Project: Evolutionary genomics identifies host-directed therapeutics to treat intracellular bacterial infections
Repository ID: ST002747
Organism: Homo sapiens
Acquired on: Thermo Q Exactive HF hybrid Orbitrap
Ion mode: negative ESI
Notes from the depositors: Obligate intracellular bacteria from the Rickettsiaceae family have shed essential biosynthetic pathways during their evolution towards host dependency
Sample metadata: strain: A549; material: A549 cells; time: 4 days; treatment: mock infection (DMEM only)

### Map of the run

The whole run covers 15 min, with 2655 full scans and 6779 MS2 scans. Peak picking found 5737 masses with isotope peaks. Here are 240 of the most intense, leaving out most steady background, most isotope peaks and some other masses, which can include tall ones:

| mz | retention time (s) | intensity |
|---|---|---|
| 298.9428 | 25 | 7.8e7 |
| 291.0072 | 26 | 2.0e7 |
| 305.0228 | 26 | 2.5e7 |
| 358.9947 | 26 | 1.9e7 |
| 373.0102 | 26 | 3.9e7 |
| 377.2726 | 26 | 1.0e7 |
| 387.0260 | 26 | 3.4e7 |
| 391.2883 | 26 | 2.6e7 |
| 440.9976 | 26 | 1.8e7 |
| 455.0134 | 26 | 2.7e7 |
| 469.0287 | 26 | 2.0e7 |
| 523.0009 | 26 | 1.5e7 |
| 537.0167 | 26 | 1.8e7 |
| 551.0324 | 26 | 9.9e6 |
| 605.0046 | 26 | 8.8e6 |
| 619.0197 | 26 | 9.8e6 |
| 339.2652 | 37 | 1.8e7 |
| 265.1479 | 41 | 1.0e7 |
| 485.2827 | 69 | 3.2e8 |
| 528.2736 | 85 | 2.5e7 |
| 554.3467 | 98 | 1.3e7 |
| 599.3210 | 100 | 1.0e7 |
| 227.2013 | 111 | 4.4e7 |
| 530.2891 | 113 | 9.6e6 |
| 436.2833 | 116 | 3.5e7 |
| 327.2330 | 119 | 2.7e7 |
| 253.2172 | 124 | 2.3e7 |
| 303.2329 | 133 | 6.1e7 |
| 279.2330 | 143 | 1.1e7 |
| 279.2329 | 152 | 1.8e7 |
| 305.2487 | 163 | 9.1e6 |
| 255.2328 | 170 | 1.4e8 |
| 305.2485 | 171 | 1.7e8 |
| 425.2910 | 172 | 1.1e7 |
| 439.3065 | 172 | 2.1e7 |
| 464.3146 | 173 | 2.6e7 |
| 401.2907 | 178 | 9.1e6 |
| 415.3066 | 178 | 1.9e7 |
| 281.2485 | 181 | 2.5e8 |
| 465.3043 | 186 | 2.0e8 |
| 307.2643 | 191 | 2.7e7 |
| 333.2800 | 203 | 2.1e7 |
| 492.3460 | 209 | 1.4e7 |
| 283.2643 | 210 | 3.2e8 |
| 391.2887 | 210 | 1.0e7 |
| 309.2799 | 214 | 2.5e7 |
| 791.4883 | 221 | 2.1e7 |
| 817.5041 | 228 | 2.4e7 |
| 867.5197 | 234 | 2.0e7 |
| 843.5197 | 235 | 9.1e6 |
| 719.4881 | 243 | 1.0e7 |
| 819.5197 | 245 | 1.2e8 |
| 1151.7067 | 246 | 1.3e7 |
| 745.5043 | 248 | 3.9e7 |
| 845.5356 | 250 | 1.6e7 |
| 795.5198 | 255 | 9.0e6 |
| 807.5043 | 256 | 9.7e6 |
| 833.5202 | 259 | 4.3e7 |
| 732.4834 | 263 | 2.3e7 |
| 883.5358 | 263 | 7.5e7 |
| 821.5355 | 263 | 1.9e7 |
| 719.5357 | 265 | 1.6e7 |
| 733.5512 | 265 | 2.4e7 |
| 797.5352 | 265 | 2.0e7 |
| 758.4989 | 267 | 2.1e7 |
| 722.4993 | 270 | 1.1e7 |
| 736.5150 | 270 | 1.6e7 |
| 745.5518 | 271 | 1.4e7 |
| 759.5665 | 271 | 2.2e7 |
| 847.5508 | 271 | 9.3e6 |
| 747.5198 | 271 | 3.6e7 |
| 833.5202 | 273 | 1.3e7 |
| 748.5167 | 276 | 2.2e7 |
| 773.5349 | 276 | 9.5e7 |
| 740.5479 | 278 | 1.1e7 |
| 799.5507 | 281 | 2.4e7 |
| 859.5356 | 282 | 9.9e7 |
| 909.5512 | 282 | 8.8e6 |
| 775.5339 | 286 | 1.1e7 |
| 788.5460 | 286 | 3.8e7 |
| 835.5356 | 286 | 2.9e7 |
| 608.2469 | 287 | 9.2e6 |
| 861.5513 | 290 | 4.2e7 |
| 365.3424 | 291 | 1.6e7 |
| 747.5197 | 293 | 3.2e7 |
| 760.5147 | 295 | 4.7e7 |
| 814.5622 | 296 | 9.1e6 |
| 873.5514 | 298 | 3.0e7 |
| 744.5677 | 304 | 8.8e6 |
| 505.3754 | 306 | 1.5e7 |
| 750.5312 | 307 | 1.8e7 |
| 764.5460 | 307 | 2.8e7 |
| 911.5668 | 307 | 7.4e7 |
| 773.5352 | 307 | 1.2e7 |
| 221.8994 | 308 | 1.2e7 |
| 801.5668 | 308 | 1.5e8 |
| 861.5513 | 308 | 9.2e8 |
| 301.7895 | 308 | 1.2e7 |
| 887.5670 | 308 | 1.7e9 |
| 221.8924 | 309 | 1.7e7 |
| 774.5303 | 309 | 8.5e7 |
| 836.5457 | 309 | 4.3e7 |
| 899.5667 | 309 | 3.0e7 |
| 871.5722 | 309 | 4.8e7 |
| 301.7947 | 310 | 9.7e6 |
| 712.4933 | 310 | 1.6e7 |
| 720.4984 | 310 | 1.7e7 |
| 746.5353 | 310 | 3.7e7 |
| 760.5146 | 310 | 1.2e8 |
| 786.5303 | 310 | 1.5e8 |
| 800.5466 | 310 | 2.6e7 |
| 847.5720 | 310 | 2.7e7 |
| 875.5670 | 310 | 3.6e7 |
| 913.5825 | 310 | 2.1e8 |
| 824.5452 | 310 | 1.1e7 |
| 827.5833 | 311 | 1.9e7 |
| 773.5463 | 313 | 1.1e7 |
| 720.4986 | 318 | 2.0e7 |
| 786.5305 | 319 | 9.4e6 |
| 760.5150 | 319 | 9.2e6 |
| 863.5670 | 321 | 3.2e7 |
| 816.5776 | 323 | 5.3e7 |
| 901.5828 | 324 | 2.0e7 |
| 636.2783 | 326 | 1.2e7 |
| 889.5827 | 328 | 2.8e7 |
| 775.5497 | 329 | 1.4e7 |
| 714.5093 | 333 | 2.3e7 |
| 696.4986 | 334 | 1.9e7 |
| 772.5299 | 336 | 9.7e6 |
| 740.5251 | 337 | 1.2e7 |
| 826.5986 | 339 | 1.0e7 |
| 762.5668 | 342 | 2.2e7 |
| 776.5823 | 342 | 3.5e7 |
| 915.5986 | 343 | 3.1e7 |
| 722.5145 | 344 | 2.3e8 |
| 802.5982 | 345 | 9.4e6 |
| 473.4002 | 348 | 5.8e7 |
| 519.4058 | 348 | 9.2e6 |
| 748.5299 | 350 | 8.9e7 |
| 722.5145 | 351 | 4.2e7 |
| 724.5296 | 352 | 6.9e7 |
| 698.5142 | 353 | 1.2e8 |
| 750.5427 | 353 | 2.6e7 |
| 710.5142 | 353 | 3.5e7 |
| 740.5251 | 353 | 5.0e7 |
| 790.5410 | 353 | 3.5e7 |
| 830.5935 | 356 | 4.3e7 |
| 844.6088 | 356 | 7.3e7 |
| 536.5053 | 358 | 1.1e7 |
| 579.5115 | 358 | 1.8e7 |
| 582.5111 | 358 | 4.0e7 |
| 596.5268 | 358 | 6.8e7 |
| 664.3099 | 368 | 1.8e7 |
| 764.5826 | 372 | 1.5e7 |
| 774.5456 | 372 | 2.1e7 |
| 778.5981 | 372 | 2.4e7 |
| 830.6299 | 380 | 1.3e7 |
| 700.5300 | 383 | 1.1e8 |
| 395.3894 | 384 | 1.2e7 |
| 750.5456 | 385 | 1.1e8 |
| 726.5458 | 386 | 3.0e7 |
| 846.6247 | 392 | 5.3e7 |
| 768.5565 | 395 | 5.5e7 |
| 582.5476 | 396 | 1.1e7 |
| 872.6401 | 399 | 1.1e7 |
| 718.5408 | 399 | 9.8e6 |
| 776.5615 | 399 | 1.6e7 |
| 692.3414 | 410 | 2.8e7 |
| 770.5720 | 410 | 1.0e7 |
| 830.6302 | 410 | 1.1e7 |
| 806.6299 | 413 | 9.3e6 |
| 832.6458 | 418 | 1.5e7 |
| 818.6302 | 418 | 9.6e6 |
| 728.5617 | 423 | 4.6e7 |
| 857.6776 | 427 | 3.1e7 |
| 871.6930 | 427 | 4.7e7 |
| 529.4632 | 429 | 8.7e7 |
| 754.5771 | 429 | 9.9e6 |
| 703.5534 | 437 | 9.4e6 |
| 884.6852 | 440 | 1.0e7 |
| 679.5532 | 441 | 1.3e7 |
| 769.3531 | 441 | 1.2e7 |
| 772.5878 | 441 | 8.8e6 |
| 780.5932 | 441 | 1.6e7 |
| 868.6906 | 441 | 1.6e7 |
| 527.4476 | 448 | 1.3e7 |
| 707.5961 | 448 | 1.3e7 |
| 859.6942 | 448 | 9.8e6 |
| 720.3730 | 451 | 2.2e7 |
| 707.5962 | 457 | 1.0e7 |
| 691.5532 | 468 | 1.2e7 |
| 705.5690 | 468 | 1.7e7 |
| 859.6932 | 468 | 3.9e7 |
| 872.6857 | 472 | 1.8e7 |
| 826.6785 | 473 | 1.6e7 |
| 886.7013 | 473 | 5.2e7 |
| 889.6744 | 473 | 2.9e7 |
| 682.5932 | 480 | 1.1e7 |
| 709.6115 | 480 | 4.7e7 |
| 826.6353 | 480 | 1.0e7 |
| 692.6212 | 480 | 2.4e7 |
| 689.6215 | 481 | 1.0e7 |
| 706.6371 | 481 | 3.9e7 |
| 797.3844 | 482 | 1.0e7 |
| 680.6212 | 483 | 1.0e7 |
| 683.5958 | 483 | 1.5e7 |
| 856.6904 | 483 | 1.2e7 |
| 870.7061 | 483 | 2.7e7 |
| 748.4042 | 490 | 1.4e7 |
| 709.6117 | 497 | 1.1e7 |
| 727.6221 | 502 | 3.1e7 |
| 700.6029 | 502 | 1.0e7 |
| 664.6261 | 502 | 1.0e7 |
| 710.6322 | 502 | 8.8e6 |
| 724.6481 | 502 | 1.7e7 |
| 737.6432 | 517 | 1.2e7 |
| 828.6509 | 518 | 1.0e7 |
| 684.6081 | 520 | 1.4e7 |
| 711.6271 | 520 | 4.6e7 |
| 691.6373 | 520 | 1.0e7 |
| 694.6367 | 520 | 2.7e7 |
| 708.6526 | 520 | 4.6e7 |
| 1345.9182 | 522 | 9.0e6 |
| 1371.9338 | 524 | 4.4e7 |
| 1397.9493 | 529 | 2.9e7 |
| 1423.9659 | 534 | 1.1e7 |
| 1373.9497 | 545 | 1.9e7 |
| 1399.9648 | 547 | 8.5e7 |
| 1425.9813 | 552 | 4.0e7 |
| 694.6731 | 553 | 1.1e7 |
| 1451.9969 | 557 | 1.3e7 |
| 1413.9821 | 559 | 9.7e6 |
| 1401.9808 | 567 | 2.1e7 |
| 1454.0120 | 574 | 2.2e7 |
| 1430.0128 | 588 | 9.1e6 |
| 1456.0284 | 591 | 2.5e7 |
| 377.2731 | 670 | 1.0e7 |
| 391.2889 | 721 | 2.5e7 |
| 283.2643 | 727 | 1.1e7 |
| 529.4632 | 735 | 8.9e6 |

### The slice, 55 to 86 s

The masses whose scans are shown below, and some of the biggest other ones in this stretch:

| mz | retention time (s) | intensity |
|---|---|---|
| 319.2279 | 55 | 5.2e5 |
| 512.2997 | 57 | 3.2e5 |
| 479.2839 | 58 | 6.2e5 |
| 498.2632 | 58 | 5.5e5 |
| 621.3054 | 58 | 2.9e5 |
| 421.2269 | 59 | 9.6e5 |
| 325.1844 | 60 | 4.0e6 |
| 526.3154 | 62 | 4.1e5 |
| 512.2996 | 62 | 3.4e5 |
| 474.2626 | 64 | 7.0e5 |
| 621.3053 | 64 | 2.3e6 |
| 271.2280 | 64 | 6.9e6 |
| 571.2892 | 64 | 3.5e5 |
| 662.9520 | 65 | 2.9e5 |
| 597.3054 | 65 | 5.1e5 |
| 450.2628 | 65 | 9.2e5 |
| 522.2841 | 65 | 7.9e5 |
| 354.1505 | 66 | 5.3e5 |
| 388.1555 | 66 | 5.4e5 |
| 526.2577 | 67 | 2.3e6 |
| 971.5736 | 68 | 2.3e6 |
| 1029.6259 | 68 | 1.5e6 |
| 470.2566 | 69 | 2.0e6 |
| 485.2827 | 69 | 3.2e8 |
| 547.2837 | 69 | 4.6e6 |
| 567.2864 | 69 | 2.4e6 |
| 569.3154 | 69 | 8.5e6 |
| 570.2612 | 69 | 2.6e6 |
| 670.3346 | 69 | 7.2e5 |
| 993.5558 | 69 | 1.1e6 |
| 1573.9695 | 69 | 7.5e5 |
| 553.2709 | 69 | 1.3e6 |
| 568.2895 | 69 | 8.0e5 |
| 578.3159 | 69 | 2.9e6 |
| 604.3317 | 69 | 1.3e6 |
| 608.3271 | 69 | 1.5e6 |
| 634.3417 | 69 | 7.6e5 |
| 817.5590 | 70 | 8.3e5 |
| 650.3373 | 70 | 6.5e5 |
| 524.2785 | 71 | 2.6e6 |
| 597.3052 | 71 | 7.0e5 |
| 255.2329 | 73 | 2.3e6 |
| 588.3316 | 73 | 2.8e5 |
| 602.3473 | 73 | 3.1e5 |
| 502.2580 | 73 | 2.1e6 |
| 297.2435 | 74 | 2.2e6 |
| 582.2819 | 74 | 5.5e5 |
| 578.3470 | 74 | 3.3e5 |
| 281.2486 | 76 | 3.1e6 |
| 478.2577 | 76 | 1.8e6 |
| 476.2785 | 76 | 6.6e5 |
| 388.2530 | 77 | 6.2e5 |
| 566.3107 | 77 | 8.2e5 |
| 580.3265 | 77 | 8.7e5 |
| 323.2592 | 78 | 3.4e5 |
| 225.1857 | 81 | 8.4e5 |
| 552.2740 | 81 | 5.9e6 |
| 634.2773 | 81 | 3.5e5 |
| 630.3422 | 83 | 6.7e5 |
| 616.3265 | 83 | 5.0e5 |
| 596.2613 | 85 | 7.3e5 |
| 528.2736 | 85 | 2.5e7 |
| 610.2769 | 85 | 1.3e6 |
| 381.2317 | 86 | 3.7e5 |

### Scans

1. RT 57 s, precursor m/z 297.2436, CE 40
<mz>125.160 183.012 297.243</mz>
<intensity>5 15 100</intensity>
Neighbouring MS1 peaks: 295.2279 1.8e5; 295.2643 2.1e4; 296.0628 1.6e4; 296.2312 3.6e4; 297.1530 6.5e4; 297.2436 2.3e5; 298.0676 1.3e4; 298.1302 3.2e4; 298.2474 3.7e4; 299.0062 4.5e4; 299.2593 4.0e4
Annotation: Ion formula C18H33O3-; adduct and structure open. This scan alone may not settle the call.

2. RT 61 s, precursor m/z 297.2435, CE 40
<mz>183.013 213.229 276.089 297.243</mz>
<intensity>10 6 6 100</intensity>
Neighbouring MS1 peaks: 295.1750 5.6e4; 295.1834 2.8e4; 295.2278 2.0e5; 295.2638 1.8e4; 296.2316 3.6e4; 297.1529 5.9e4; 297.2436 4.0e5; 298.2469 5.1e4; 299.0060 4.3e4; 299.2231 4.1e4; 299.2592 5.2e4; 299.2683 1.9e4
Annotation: Ion formula C18H33O3-; adduct and structure open. This scan alone may not settle the call.

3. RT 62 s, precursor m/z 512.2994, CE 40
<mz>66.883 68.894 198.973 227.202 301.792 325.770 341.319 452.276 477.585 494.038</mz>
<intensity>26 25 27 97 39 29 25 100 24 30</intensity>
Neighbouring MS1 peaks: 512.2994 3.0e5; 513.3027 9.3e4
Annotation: Level 3: LPC 14:0 | C22H46NO7P | [M+HCOO]-.
Peak formulas, by exact mass: 227.202: C14H27O2-

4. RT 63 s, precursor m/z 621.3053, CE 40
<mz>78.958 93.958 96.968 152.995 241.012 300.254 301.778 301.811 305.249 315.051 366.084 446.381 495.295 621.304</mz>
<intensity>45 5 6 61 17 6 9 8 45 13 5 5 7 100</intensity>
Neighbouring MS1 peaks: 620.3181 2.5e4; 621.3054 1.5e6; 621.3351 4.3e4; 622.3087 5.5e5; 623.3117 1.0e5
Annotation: Level 3: LPI 20:3 | C29H51O12P | [M-H]-.
Peak formulas, by exact mass: 621.304: C29H50O12P- precursor; 495.295: C27H43O8-; 315.051: C16H11O7-; 305.249: C20H33O2-; 241.012: C6H10O8P-

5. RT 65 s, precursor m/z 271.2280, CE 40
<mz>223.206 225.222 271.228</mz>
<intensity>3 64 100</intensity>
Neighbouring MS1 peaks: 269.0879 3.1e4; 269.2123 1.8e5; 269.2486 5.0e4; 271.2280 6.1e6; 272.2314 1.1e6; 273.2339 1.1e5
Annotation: Ion formula C16H31O3-; adduct and structure open. Class: Fatty Acyls.
Peak formulas, by exact mass: 271.228: C16H31O3- precursor; 225.222: C15H29O-; 223.206: C15H27O-

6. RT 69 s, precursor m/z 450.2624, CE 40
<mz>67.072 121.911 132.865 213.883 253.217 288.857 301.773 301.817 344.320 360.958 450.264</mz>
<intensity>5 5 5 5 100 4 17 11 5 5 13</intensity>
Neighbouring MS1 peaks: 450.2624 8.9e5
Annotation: C21H41NO7P-; most likely C21H42NO7P as [M-H]-. No structure assigned. Class: Glycerophospholipids. This scan alone may not settle the call.
Peak formulas, by exact mass: 450.264: C21H41NO7P- precursor; 253.217: C16H29O2-

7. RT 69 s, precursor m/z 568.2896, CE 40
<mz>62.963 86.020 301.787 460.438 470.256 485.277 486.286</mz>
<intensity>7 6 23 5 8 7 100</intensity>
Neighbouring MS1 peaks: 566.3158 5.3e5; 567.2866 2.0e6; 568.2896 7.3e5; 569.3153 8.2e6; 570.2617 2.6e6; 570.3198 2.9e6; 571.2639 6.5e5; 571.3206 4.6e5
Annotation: Ion formula C25H47NO11P-; adduct and structure open. Another ion of the same compound would help confirm this.

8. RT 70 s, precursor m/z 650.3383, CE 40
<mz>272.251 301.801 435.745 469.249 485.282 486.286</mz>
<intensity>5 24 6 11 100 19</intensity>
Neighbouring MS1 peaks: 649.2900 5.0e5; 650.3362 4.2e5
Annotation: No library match. Ranked ion formulas (unconfirmed): C34H52NO9S- 0.43.

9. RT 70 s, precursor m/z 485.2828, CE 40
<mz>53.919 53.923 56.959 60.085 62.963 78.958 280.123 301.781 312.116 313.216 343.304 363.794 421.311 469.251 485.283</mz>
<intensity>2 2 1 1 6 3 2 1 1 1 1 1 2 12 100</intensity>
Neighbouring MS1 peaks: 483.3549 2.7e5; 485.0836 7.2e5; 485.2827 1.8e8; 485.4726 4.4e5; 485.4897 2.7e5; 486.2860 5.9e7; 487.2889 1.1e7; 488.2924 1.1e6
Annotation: Ion formula probably C29H42O4P-. This scan alone may not settle the call.

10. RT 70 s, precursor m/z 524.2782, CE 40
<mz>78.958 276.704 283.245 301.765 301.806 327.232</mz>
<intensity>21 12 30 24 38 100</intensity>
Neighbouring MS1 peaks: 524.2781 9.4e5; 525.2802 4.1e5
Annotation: C27H43NO7P-; most likely C27H44NO7P as [M-H]-. No structure assigned. Class: Glycerophospholipids. This scan alone may not settle the call.
Peak formulas, by exact mass: 327.232: C22H31O2-; 78.958: O3P-

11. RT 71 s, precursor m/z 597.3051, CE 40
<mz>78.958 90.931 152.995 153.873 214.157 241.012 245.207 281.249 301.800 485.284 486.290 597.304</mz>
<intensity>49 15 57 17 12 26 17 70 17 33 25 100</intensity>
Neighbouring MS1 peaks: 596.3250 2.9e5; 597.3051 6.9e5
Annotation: Lipid: LPI 18:1 (C27H51O12P, [M-H]-).
Peak formulas, by exact mass: 597.304: C27H50O12P- precursor; 281.249: C18H33O2-; 241.012: C6H10O8P-; 152.995: C3H6O5P-; 78.958: O3P-

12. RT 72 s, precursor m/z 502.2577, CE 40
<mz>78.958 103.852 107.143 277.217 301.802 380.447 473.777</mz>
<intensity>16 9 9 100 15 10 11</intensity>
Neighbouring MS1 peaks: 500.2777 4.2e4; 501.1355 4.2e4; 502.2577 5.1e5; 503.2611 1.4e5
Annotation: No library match. Ranked ion formulas (unconfirmed): C24H41NO8P- 0.13.

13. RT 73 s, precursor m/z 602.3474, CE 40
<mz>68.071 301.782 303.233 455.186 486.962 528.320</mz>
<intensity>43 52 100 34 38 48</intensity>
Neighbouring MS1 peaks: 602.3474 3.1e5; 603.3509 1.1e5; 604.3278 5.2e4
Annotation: Tentatively the lipid LPC 20:4 (C28H50NO7P, [M+CH3COO]-).

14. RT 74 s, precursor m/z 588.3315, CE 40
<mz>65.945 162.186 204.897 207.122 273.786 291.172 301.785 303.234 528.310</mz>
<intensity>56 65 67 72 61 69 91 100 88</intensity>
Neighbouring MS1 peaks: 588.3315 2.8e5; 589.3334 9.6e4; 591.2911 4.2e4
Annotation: Elutes with scan 13, and the two masses fit one molecule, C28H50NO7P, as [M+CH3COO]- there and [M+HCOO]- here. lysophosphatidylcholine; LPC 20:4; C28H50NO7P; [M+HCOO]-.
Peak formulas, by exact mass: 528.310: C27H47NO7P-; 291.172: C14H28O4P-

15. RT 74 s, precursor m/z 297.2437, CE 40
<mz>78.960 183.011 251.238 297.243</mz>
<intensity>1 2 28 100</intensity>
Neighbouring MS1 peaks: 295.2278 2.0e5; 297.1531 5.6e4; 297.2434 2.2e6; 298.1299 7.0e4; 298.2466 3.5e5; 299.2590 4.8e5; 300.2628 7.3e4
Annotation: Ion formula C18H33O3-; adduct and structure open. Class: Fatty Acyls.
Peak formulas, by exact mass: 297.243: C18H33O3- precursor; 251.238: C17H31O-

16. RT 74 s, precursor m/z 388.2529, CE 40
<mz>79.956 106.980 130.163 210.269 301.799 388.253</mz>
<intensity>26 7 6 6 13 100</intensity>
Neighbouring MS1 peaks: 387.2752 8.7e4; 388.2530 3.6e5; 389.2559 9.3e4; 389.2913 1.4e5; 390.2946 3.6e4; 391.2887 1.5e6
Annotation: Ion formula probably C20H38NO4S-.

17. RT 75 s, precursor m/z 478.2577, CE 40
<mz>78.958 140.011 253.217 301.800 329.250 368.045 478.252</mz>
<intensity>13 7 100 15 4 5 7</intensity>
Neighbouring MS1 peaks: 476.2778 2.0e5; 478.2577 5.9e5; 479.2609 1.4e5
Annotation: C22H41NO8P-; most likely C22H42NO8P as [M-H]-. No structure assigned. This scan alone may not settle the call.
Possible structures for C22H42NO8P [M-H]- (probability): 0.26 CCCCCCC=CCCCCCCCC(=O)OCCCOP(=O)(O)OCC(N)C(=O)O; 0.03 CCCCCC=CCCCCCCCC(=O)NCCOP(=O)(O)OCC(O)COC(C)=O; 0.71 not listed
Peak formulas, by exact mass: 478.252: C22H41NO8P- precursor; 253.217: C16H29O2-; 140.011: C2H7NO4P-

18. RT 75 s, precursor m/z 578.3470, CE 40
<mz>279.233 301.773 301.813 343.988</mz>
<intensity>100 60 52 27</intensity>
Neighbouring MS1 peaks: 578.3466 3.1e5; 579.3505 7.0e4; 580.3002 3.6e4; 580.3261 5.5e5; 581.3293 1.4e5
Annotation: Ion formula probably C28H53NO9P-. Much of the strong signal is not assigned to this ion.

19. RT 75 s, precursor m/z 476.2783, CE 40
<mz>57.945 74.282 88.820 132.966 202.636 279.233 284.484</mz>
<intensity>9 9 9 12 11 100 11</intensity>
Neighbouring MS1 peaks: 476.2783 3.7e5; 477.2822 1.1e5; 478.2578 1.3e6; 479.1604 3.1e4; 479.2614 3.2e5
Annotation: Likely the lipid LPE 18:2 (C23H44NO7P, [M-H]-).
Peak formulas, by exact mass: 279.233: C18H31O2-

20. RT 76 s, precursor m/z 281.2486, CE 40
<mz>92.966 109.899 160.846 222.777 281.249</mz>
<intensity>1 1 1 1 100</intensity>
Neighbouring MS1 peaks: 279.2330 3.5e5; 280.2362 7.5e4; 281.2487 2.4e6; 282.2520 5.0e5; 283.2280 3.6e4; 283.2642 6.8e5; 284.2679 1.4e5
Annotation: Ion formula probably C18H33O2-. This scan alone may not settle the call.

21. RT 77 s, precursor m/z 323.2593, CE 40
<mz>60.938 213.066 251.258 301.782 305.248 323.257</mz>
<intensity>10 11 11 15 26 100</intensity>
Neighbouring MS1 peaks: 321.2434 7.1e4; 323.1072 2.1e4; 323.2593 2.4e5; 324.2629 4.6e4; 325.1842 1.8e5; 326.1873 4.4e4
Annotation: Ion formula probably C20H35O3-.

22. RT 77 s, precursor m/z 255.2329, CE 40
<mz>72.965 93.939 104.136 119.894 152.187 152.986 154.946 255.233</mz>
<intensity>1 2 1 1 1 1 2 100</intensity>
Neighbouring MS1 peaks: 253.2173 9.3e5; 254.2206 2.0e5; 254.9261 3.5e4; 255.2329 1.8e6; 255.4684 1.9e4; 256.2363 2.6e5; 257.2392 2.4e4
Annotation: Ion formula probably C16H31O2-. This scan alone may not settle the call.

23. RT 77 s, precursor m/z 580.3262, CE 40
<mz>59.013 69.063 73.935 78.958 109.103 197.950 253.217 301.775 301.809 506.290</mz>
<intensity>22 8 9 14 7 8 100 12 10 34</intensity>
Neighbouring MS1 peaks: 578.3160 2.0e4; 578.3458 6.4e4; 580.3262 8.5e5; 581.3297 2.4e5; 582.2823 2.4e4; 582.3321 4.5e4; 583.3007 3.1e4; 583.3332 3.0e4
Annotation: Ion formula C27H51NO10P-; adduct and structure open. Class: Glycerophospholipids. This scan alone may not settle the call.
Peak formulas, by exact mass: 506.290: C24H45NO8P-; 253.217: C16H29O2-; 109.103: C8H13-; 78.958: O3P-; 59.013: C2H3O2-

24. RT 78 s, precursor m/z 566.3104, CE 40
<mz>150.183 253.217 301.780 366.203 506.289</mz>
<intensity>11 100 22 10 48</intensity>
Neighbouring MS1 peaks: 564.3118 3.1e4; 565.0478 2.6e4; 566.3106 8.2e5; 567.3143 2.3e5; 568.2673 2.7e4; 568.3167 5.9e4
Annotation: Ion formula C26H49NO10P-; adduct and structure open.
Peak formulas, by exact mass: 506.289: C24H45NO8P-; 253.217: C16H29O2-

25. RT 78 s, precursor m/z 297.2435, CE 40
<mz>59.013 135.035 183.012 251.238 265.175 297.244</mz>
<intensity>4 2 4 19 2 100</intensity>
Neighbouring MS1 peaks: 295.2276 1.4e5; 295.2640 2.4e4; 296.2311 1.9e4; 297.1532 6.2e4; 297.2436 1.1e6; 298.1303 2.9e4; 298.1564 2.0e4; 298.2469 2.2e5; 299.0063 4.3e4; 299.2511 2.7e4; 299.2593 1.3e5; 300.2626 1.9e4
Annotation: Ion formula probably C18H33O3-.
Peak formulas, by exact mass: 297.244: C18H33O3- precursor; 251.238: C17H31O-

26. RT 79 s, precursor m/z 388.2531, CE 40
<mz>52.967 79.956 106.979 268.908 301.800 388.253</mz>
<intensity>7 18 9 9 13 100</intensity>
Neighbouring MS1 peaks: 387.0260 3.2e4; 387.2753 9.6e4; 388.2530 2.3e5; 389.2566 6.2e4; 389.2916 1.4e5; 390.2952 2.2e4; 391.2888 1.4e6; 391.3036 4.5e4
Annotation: Ion formula probably C20H38NO4S-.

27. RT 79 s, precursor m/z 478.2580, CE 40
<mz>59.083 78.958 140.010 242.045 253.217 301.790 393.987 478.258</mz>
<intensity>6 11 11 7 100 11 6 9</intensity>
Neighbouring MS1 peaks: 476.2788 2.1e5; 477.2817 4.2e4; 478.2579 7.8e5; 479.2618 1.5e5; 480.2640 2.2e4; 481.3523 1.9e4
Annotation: C22H41NO8P-; most likely C22H42NO8P as [M-H]-. No structure assigned. This scan alone may not settle the call.
Possible structures for C22H42NO8P [M-H]- (probability): 0.26 CCCCCCC=CCCCCCCCC(=O)OCCCOP(=O)(O)OCC(N)C(=O)O; 0.03 CCCCCC=CCCCCCCCC(=O)NCCOP(=O)(O)OCC(O)COC(C)=O; 0.71 not listed
Peak formulas, by exact mass: 478.258: C22H41NO8P- precursor; 253.217: C16H29O2-; 78.958: O3P-

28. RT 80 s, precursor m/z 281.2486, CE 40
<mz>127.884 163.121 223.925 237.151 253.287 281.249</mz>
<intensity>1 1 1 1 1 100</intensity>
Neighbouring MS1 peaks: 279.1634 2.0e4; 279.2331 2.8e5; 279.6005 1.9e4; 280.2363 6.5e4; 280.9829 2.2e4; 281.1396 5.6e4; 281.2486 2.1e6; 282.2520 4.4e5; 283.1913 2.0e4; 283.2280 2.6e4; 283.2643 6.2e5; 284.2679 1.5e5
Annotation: Ion formula probably C18H33O2-. This scan alone may not settle the call.

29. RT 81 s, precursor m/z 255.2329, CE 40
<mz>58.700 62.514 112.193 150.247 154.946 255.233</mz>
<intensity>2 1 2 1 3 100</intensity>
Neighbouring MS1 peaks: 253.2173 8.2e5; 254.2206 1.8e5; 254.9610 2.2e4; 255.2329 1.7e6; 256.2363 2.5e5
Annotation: Ion formula probably C16H31O2-. This scan alone may not settle the call.

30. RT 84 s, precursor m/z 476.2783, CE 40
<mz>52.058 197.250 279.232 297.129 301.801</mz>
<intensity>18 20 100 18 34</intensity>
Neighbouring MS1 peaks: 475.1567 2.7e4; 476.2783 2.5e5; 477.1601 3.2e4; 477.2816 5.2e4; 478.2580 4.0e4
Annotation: Likely the lipid LPE 18:2 (C23H44NO7P, [M-H]-). This scan alone may not settle the call.
Peak formulas, by exact mass: 279.232: C18H31O2-

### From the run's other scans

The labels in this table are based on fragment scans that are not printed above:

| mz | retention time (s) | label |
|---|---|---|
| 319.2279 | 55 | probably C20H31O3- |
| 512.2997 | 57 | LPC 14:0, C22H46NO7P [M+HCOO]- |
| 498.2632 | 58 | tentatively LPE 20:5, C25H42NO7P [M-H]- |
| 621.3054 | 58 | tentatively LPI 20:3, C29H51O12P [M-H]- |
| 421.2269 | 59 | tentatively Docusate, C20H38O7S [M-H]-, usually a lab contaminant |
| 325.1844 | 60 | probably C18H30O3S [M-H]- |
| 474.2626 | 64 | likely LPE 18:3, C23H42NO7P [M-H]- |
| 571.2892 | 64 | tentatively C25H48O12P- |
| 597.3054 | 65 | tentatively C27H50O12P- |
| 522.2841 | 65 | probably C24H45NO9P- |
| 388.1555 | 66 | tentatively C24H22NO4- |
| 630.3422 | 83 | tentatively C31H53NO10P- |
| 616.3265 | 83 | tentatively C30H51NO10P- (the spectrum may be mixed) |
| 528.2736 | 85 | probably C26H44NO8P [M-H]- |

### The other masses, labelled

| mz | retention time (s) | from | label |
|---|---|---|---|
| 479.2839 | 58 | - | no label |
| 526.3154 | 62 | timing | probably [M+CH3COO]- of the molecule that gives 512.2996 (LPC 14:0) |
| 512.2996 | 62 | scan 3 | LPC 14:0, C22H46NO7P [M+HCOO]- |
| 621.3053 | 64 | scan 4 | LPI 20:3, C29H51O12P [M-H]- |
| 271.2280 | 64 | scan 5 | C16H31O3- |
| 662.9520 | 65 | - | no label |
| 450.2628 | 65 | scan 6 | probably C21H42NO7P [M-H]- |
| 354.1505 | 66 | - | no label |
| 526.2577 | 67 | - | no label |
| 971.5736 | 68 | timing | probably [2M-H]- of the molecule that gives 485.2827 (tentatively C29H43O4P) |
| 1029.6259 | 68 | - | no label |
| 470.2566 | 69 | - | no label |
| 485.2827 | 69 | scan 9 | tentatively C29H42O4P-, which with 553.2709, 567.2864, 971.5736 and 993.5558 fits [M-H]- of C29H43O4P |
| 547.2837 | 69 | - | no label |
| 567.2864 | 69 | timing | probably [M-H+CH3COONa]- of the molecule that gives 485.2827 (tentatively C29H43O4P) |
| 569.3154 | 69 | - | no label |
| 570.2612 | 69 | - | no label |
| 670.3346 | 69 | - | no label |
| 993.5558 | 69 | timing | probably [2M+Na-2H]- of the molecule that gives 485.2827 (tentatively C29H43O4P) |
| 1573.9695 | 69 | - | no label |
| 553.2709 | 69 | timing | probably [M-H+HCOONa]- of the molecule that gives 485.2827 (tentatively C29H43O4P) |
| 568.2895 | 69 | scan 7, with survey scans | probably an isotope peak of 567.2864, and not the ion that its scan alone suggests |
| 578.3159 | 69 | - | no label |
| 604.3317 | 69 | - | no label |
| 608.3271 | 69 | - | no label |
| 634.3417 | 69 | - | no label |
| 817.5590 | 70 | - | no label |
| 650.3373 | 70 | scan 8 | no label |
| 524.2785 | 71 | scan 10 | probably C27H44NO7P [M-H]- |
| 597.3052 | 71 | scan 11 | LPI 18:1, C27H51O12P [M-H]- |
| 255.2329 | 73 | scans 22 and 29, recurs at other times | tentatively C16H31O2- (perhaps background, or a peak's tail) |
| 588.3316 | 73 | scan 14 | LPC 20:4, C28H50NO7P [M+HCOO]- |
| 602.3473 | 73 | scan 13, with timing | probably [M+CH3COO]- of the molecule that gives 588.3316 (LPC 20:4) |
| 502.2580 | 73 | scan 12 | no label |
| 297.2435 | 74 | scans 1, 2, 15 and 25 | probably C18H33O3- |
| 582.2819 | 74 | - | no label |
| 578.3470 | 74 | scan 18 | tentatively C28H53NO9P- (the spectrum may be mixed) |
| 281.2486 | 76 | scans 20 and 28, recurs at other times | tentatively C18H33O2- (perhaps background, or a peak's tail) |
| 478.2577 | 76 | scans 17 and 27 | probably C22H42NO8P [M-H]- |
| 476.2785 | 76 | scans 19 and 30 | likely LPE 18:2, C23H44NO7P [M-H]- |
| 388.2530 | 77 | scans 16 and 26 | tentatively C20H38NO4S- |
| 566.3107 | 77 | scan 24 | C26H49NO10P- |
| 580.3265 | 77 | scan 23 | probably C27H51NO10P- |
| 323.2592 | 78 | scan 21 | tentatively C20H35O3- |
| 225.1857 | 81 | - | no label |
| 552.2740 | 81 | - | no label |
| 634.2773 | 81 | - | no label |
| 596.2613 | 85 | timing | probably [M-H+HCOONa]- of the molecule that gives 528.2736 (C26H44NO8P) |
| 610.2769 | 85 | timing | probably [M-H+CH3COONa]- of the molecule that gives 528.2736 (C26H44NO8P) |
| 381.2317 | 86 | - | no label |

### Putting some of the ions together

- At 62 s, 2 masses probably come from one molecule, LPC 14:0 (C22H46NO7P): 512.2996 [M+HCOO]- and 526.3154 [M+CH3COO]-.
- At 69 s, 5 masses probably come from one molecule, C29H43O4P: 485.2827 [M-H]-, 553.2709 [M-H+HCOONa]-, 567.2864 [M-H+CH3COONa]-, 971.5736 [2M-H]- and 993.5558 [2M+Na-2H]-.
- At 73 s, 2 masses probably come from one molecule, LPC 20:4 (C28H50NO7P): 588.3316 [M+HCOO]- and 602.3473 [M+CH3COO]-.
- At 85 s, 3 masses probably come from one molecule, C26H44NO8P: 528.2736 [M-H]-, 596.2613 [M-H+HCOONa]- and 610.2769 [M-H+CH3COONa]-.